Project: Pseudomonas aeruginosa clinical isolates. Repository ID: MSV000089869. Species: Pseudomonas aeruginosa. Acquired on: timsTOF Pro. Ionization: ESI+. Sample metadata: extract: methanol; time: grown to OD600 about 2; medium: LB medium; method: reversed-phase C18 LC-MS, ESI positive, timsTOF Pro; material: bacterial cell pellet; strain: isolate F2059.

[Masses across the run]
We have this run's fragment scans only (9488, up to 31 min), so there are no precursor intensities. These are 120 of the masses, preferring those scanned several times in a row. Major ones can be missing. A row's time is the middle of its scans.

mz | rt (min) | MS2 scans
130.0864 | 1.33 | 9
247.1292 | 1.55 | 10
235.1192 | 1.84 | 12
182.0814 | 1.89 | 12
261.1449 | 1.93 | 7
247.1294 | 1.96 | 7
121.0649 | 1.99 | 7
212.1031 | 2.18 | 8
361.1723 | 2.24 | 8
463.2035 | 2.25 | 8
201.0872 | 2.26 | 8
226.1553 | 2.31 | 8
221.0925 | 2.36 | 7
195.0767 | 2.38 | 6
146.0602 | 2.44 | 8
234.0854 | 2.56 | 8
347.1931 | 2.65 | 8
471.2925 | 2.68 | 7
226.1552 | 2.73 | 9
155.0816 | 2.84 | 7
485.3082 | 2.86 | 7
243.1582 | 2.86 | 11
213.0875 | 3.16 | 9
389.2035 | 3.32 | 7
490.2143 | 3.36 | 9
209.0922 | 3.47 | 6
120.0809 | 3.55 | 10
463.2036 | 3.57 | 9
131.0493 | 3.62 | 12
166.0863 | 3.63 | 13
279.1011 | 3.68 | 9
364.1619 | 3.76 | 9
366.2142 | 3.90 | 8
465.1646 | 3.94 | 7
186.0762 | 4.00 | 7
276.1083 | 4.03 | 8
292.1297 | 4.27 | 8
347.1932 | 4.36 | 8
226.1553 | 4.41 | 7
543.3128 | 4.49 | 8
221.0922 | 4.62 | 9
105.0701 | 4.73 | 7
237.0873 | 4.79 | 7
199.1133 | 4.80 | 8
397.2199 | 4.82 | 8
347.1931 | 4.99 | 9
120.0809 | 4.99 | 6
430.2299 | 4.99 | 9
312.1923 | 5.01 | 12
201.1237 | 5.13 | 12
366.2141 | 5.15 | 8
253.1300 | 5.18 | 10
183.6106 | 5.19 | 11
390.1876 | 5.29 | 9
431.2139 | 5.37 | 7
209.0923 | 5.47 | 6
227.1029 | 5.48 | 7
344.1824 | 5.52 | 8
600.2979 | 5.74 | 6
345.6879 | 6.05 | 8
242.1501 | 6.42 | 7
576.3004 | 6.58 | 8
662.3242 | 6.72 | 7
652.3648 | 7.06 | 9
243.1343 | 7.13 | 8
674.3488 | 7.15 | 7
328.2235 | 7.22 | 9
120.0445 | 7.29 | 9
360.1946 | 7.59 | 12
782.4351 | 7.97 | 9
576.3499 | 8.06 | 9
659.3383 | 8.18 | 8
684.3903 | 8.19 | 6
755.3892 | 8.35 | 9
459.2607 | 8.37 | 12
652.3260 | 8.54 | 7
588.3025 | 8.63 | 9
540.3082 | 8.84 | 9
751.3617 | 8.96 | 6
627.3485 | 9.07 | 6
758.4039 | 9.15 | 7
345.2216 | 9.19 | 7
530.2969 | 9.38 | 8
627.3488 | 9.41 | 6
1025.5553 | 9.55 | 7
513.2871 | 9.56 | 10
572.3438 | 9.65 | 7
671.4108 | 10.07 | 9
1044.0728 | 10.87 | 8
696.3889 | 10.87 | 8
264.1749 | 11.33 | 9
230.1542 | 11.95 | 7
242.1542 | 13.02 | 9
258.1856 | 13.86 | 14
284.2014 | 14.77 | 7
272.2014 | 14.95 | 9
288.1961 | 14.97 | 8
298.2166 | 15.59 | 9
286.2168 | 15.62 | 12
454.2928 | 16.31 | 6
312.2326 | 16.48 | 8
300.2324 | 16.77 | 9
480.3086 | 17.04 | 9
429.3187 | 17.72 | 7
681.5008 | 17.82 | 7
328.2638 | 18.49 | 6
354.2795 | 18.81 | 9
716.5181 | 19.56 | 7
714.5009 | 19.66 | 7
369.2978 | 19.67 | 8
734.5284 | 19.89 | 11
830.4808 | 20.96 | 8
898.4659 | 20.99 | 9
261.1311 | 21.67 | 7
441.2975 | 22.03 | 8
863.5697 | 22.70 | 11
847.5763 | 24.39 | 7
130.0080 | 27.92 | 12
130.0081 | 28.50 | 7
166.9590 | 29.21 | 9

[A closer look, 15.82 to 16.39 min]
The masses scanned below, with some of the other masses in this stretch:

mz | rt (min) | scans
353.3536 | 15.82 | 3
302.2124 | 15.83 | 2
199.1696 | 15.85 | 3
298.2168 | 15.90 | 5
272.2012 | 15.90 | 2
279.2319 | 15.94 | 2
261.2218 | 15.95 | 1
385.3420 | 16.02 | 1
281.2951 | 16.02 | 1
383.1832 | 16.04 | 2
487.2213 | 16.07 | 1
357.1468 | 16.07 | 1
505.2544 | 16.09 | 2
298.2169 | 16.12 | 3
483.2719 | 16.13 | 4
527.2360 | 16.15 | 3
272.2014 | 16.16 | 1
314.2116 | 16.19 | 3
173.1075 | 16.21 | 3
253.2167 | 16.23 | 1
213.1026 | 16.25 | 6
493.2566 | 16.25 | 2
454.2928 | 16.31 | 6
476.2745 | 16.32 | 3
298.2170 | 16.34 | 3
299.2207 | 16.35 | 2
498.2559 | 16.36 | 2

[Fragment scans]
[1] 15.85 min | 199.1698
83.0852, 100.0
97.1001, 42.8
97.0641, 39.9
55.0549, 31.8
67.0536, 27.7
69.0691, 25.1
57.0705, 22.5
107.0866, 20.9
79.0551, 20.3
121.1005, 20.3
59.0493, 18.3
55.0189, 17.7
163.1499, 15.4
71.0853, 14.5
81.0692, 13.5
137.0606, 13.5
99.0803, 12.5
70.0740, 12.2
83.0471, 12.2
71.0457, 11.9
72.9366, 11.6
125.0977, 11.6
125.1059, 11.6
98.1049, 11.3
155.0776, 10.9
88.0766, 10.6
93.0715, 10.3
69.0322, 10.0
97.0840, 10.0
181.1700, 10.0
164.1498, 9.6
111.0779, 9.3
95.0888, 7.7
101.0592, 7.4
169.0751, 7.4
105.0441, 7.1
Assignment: Ion formula C12H23O2+; adduct and structure open.
Peak assignments: 55.0189: C3H3O+; 55.0549: C4H7+; 57.0705: C4H9+; 59.0493: C3H7O+; 67.0536: C5H7+; 69.0691: C5H9+; 71.0853: C5H11+; 79.0551: C6H7+; 81.0692: C6H9+; 83.0852: C6H11+; 97.0641: C6H9O+; 99.0803: C6H11O+; 101.0592: C5H9O2+ loss of C7H14; 107.0866: C8H11+; 121.1005: C9H13+

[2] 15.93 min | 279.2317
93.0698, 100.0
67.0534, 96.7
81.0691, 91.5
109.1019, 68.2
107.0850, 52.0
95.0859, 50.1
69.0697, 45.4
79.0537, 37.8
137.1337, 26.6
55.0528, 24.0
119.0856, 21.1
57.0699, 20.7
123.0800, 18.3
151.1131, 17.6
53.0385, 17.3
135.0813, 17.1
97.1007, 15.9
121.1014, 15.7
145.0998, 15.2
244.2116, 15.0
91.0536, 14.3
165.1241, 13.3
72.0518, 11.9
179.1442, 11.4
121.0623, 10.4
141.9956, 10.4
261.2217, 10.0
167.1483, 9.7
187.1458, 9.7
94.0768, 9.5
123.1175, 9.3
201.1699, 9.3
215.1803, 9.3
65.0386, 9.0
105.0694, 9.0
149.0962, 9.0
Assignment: Ion formula C18H31O2+; adduct and structure open. Likely class: Fatty Acyls.
Peak assignments: 53.0385: C4H5+; 57.0699: C4H9+; 65.0386: C5H5+; 67.0534: C5H7+; 69.0697: C5H9+; 79.0537: C6H7+; 81.0691: C6H9+; 91.0536: C7H7+; 93.0698: C7H9+; 95.0859: C7H11+; 97.1007: C7H13+; 105.0694: C8H9+; 107.0850: C8H11+; 109.1019: C8H13+; 119.0856: C9H11+; 121.1014: C9H13+; 123.0800: C8H11O+; 123.1175: C9H15+; 135.0813: C9H11O+; 149.0962: C10H13O+; 179.1442: C12H19O+; 215.1803: C16H23+; 261.2217: C18H29O+ loss of H2O

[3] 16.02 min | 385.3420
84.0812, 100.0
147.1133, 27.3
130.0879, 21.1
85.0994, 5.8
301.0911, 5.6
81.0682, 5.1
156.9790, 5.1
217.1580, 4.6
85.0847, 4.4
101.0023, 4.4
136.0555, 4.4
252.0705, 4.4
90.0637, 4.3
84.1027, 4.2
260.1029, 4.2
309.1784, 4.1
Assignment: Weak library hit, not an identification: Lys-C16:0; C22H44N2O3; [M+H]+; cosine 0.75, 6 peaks. Candidate ion formulas, none certain: C22H45N2O3+, score 0.20. By mass alone: 147.1133 C6H15N2O2+, 84.0812 C5H10N+.

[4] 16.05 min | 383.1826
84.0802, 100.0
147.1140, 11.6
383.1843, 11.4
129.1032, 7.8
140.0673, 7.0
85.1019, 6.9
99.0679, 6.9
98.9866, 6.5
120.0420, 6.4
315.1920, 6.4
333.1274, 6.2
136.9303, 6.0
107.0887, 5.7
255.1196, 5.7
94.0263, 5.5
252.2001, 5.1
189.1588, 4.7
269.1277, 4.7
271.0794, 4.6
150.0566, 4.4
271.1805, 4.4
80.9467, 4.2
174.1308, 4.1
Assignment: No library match. Formula: undetermined. By mass alone: 85.1019 C6H13+, 84.0802 C5H10N+.

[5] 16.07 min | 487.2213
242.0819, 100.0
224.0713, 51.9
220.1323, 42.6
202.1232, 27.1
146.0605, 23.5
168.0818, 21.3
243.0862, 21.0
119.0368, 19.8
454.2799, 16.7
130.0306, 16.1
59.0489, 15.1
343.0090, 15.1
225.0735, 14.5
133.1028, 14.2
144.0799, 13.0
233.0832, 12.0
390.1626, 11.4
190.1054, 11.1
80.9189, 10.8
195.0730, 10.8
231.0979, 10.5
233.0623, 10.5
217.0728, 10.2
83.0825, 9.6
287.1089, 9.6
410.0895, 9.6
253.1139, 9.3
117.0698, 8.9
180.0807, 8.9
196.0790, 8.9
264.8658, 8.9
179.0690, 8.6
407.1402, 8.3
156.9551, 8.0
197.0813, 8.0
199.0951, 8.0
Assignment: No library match. Formula: undetermined. By mass alone: 117.0698 C9H9+, 59.0489 C3H7O+.

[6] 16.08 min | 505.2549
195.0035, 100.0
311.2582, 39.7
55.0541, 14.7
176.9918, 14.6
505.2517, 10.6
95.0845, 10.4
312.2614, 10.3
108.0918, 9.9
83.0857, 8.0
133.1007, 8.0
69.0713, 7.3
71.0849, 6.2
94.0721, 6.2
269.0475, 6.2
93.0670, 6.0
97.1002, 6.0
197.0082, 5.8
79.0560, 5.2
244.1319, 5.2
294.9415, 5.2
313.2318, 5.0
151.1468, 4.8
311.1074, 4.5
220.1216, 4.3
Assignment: Probably LPG 16:1, C22H43O9P, as [M+Na]+.
Peak assignments: 55.0541: C4H7+; 71.0849: C5H11+; 83.0857: C6H11+; 133.1007: C10H13+; 176.9918: C3H7NaO5P+; 195.0035: C3H9NaO6P+; 311.2582: C19H35O3+; 505.2517: C22H43NaO9P+ (precursor)

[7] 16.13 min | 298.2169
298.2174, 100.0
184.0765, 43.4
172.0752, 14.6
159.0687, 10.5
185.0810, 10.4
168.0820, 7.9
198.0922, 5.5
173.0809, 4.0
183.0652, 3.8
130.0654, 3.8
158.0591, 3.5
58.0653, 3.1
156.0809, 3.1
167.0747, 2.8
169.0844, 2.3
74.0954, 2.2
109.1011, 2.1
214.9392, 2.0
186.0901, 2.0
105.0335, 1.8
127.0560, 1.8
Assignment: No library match. Candidate ion formulas, none certain: C20H28NO+, score 0.84. The first would be C20H27NO as [M+H]+. Under C20H28NO+: peaks explained: 198.0922 C13H12NO+, 184.0765 C12H10NO+, 172.0752 C11H10NO+, 156.0809 C11H10N+, 130.0654 C9H8N+, 109.1011 C8H13+, 105.0335 C7H5O+, 58.0653 C3H8N+.

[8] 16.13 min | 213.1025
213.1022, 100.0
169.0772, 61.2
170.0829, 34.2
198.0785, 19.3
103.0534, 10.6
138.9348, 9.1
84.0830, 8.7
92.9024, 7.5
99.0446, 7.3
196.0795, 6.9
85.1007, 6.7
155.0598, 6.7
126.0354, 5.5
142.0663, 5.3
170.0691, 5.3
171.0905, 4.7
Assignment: C13H13N2O+; most likely C13H12N2O as [M+H]+. No structure assigned. This scan alone may not settle the call.
Chance of each structure for C13H12N2O [M+H]+: 0.39 Harmine, COc1ccc2c(c1)[nH]c1c(C)nccc12; 0.13 6-Methoxyharman, COc1ccc2[nH]c3c(C)nccc3c2c1; 0.08 7-methoxy-1-methyl-2H-pyrido[3,4-b]indole, COc1ccc2c3cc[nH]c(C)c-3nc2c1; 0.40 not listed
Peak assignments: 103.0534: C8H7+; 142.0663: C10H8N+ loss of C3H5NO; 155.0598: C10H7N2+ loss of C3H6O; 169.0772: C11H9N2+ loss of C2H4O; 198.0785: C12H10N2O+•; 213.1022: C13H13N2O+ (precursor)

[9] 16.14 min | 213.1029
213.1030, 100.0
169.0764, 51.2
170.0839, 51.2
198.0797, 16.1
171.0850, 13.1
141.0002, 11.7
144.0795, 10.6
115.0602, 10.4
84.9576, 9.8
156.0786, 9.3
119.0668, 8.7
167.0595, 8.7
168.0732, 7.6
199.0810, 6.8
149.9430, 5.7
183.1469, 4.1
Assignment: [M+H]+ of C13H12N2O; a weak lead is Harmine, COc1ccc2c(c1)[nH]c1c(C)nccc12 or something close to it. This scan alone may not settle the call.
Chance of each structure for C13H12N2O [M+H]+: 0.39 Harmine, COc1ccc2c(c1)[nH]c1c(C)nccc12; 0.13 6-Methoxyharman, COc1ccc2[nH]c3c(C)nccc3c2c1; 0.48 not listed
Peak assignments: 169.0764: C11H9N2+ loss of C2H4O; 170.0839: C11H10N2+•; 198.0797: C12H10N2O+•; 213.1030: C13H13N2O+ (precursor)

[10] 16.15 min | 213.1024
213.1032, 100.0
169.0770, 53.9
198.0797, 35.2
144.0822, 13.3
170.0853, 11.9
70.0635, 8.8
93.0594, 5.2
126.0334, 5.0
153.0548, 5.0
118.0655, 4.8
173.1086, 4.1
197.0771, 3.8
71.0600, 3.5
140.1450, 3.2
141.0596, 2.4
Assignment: C13H13N2O+; most likely C13H12N2O as [M+H]+. No structure assigned. This scan alone may not settle the call.
Peak assignments: 71.0600: C3H7N2+; 118.0655: C8H8N+ loss of C5H5NO; 169.0770: C11H9N2+ loss of C2H4O; 198.0797: C12H10N2O+•; 213.1032: C13H13N2O+ (precursor)

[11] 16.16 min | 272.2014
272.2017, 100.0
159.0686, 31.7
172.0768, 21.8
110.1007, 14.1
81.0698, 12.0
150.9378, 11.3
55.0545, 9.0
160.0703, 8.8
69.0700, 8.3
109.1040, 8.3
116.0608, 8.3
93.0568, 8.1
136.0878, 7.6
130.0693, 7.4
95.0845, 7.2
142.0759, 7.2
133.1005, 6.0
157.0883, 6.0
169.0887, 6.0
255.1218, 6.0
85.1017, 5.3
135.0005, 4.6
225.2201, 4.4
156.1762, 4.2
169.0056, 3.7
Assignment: Tentatively 2-Nonylquinolin-4(1h)-One, CCCCCCCCCc1cc(=O)c2ccccc2[nH]1 (C18H25NO, [M+H]+).
Chance of each structure for C18H25NO [M+H]+: 0.52 2-Nonylquinolin-4(1h)-One, CCCCCCCCCc1cc(=O)c2ccccc2[nH]1; 0.48 not listed
Peak assignments: 55.0545: C4H7+; 69.0700: C5H9+; 81.0698: C6H9+; 85.1017: C6H13+; 93.0568: C6H7N+•; 133.1005: C10H13+; 136.0878: C9H12O+•; 157.0883: C11H11N+•; 159.0686: C10H9NO+•; 169.0887: C12H11N+•; 172.0768: C11H10NO+; 272.2017: C18H26NO+ (precursor)

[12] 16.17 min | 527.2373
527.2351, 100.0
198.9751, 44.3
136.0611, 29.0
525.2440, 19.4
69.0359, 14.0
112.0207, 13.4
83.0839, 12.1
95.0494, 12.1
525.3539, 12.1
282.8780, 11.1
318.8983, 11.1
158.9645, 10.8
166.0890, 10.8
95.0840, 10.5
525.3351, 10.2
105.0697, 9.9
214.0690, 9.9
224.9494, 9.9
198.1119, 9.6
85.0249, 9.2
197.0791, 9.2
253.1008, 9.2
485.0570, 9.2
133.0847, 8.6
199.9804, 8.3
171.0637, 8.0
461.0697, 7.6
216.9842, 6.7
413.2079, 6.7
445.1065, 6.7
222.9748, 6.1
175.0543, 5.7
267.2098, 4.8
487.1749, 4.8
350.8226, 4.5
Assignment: Elutes with scan 6, and the two masses fit one molecule, C22H43O9P, as [M+Na]+ there and [M+2Na-H]+ here. Going by this scan only: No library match. Formula: undetermined. By mass alone: 105.0697 C8H9+, 95.0494 C6H7O+.

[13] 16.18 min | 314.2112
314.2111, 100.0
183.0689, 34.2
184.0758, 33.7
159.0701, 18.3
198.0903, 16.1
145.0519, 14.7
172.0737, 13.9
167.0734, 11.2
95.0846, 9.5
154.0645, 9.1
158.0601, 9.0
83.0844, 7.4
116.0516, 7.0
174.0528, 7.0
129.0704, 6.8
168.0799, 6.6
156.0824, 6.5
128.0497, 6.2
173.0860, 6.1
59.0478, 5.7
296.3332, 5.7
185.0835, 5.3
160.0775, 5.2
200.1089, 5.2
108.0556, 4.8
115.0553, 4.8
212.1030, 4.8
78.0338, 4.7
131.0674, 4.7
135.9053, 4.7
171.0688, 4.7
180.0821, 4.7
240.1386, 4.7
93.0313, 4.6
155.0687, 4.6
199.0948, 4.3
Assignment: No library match. Formula: undetermined. By mass alone: 129.0704 C10H9+, 128.0497 C9H6N+, 108.0556 C5H6N3+, 78.0338 C5H4N+.

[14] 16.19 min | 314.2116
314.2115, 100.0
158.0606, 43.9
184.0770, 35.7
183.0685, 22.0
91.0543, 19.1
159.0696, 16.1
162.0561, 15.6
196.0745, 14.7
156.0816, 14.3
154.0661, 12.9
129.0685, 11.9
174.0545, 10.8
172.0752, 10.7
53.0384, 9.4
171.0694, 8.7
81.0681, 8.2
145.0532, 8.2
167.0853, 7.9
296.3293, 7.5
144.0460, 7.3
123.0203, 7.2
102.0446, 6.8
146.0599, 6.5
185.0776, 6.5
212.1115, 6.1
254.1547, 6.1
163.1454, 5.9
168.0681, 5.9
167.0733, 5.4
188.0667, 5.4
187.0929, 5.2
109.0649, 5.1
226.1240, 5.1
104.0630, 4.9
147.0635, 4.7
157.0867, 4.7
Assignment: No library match. Formula: undetermined. By mass alone: 156.0816 C11H10N+, 109.0649 C7H9O+, 91.0543 C7H7+, 53.0384 C4H5+.

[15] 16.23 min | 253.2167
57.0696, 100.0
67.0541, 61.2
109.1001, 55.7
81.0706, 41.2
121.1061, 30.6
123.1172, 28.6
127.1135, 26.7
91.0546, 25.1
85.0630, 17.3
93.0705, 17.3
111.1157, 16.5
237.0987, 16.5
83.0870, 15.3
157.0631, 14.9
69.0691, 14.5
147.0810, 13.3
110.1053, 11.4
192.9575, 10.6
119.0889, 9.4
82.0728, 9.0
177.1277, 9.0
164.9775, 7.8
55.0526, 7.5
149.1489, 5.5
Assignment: Ion formula C16H29O2+; adduct and structure open.
Peak assignments: 57.0696: C4H9+; 67.0541: C5H7+; 69.0691: C5H9+; 81.0706: C6H9+; 91.0546: C7H7+; 93.0705: C7H9+; 123.1172: C9H15+

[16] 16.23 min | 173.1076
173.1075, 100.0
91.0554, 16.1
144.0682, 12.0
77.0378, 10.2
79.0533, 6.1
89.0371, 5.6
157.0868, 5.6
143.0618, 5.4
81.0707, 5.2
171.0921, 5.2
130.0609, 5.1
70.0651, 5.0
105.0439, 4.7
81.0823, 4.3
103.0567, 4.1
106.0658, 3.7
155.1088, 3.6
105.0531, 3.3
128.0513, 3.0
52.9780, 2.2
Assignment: Tentative composition C11H13N2+.

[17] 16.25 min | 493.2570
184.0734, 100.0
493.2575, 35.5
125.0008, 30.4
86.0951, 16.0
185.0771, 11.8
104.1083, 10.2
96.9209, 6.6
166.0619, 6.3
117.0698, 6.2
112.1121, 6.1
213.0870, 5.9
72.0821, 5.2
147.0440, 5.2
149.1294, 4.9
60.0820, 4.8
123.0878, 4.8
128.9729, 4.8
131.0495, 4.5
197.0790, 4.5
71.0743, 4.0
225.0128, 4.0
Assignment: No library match. Formula: undetermined. By mass alone: 117.0698 C9H9+, 112.1121 C7H14N+.

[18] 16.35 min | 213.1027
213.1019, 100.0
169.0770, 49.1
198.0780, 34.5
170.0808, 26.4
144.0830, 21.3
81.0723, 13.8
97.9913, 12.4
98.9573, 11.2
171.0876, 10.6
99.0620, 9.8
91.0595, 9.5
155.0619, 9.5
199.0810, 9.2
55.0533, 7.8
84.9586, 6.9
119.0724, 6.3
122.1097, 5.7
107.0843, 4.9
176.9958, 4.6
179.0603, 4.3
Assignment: Ion formula C13H13N2O+; adduct and structure open. This scan alone may not settle the call.

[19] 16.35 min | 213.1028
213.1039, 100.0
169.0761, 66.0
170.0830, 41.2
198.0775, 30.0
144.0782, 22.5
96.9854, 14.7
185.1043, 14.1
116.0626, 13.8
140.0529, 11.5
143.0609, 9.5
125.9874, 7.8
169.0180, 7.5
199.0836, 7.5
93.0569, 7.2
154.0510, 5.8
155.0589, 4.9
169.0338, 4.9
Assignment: Ion formula C13H13N2O+; adduct and structure open. This scan alone may not settle the call.

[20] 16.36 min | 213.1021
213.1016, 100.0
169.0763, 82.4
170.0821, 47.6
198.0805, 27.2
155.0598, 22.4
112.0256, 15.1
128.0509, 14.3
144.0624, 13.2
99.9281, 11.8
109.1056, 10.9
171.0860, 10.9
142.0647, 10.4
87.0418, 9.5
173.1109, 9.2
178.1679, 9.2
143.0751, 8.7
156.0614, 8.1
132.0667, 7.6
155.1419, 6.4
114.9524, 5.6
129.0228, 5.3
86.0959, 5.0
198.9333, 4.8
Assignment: Ion formula C13H13N2O+; adduct and structure open. This scan alone may not settle the call.

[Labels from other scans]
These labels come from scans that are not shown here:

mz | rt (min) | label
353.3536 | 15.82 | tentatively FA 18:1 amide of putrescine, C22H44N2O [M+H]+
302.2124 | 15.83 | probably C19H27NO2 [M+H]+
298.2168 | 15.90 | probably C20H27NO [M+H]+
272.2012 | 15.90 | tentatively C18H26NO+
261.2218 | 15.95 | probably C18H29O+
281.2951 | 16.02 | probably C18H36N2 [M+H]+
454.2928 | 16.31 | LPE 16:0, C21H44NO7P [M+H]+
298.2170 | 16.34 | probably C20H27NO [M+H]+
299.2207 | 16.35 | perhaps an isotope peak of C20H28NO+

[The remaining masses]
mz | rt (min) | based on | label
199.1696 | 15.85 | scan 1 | C12H23O2+
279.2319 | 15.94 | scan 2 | C18H31O2+
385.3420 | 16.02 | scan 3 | unknown
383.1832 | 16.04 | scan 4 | unknown
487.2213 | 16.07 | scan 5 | unknown
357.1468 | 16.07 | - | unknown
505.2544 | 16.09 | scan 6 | likely LPG 16:1, C22H43O9P [M+Na]+
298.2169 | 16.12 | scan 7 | unknown
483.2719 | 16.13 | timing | probably [M+H]+ of the molecule that gives 505.2544 (likely LPG 16:1)
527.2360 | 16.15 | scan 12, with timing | probably [M+2Na-H]+ of the molecule that gives 505.2544 (likely LPG 16:1)
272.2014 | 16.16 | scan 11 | tentatively 2-Nonylquinolin-4(1h)-One, C18H25NO [M+H]+
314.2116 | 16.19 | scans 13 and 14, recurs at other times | unknown (perhaps background, or a peak's tail)
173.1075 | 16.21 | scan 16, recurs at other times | tentatively C11H13N2+ (perhaps background, or a peak's tail)
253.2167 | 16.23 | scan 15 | C16H29O2+
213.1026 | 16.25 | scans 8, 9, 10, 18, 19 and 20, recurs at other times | tentatively Harmine or an isomer, C13H12N2O [M+H]+ (perhaps background, or a peak's tail)
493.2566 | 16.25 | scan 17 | unknown
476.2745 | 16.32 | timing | probably [M+Na]+ of the molecule that gives 454.2928 (LPE 16:0)
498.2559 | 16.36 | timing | probably [M+2Na-H]+ of the molecule that gives 454.2928 (LPE 16:0)

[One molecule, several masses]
- At 16.09 min, 3 masses probably come from one molecule, likely LPG 16:1 (C22H43O9P): 505.2544 [M+Na]+, 483.2719 [M+H]+ and 527.2360 [M+2Na-H]+.
- At 16.31 min, 3 masses probably come from one molecule, LPE 16:0 (C21H44NO7P): 454.2928 [M+H]+, 476.2745 [M+Na]+ and 498.2559 [M+2Na-H]+.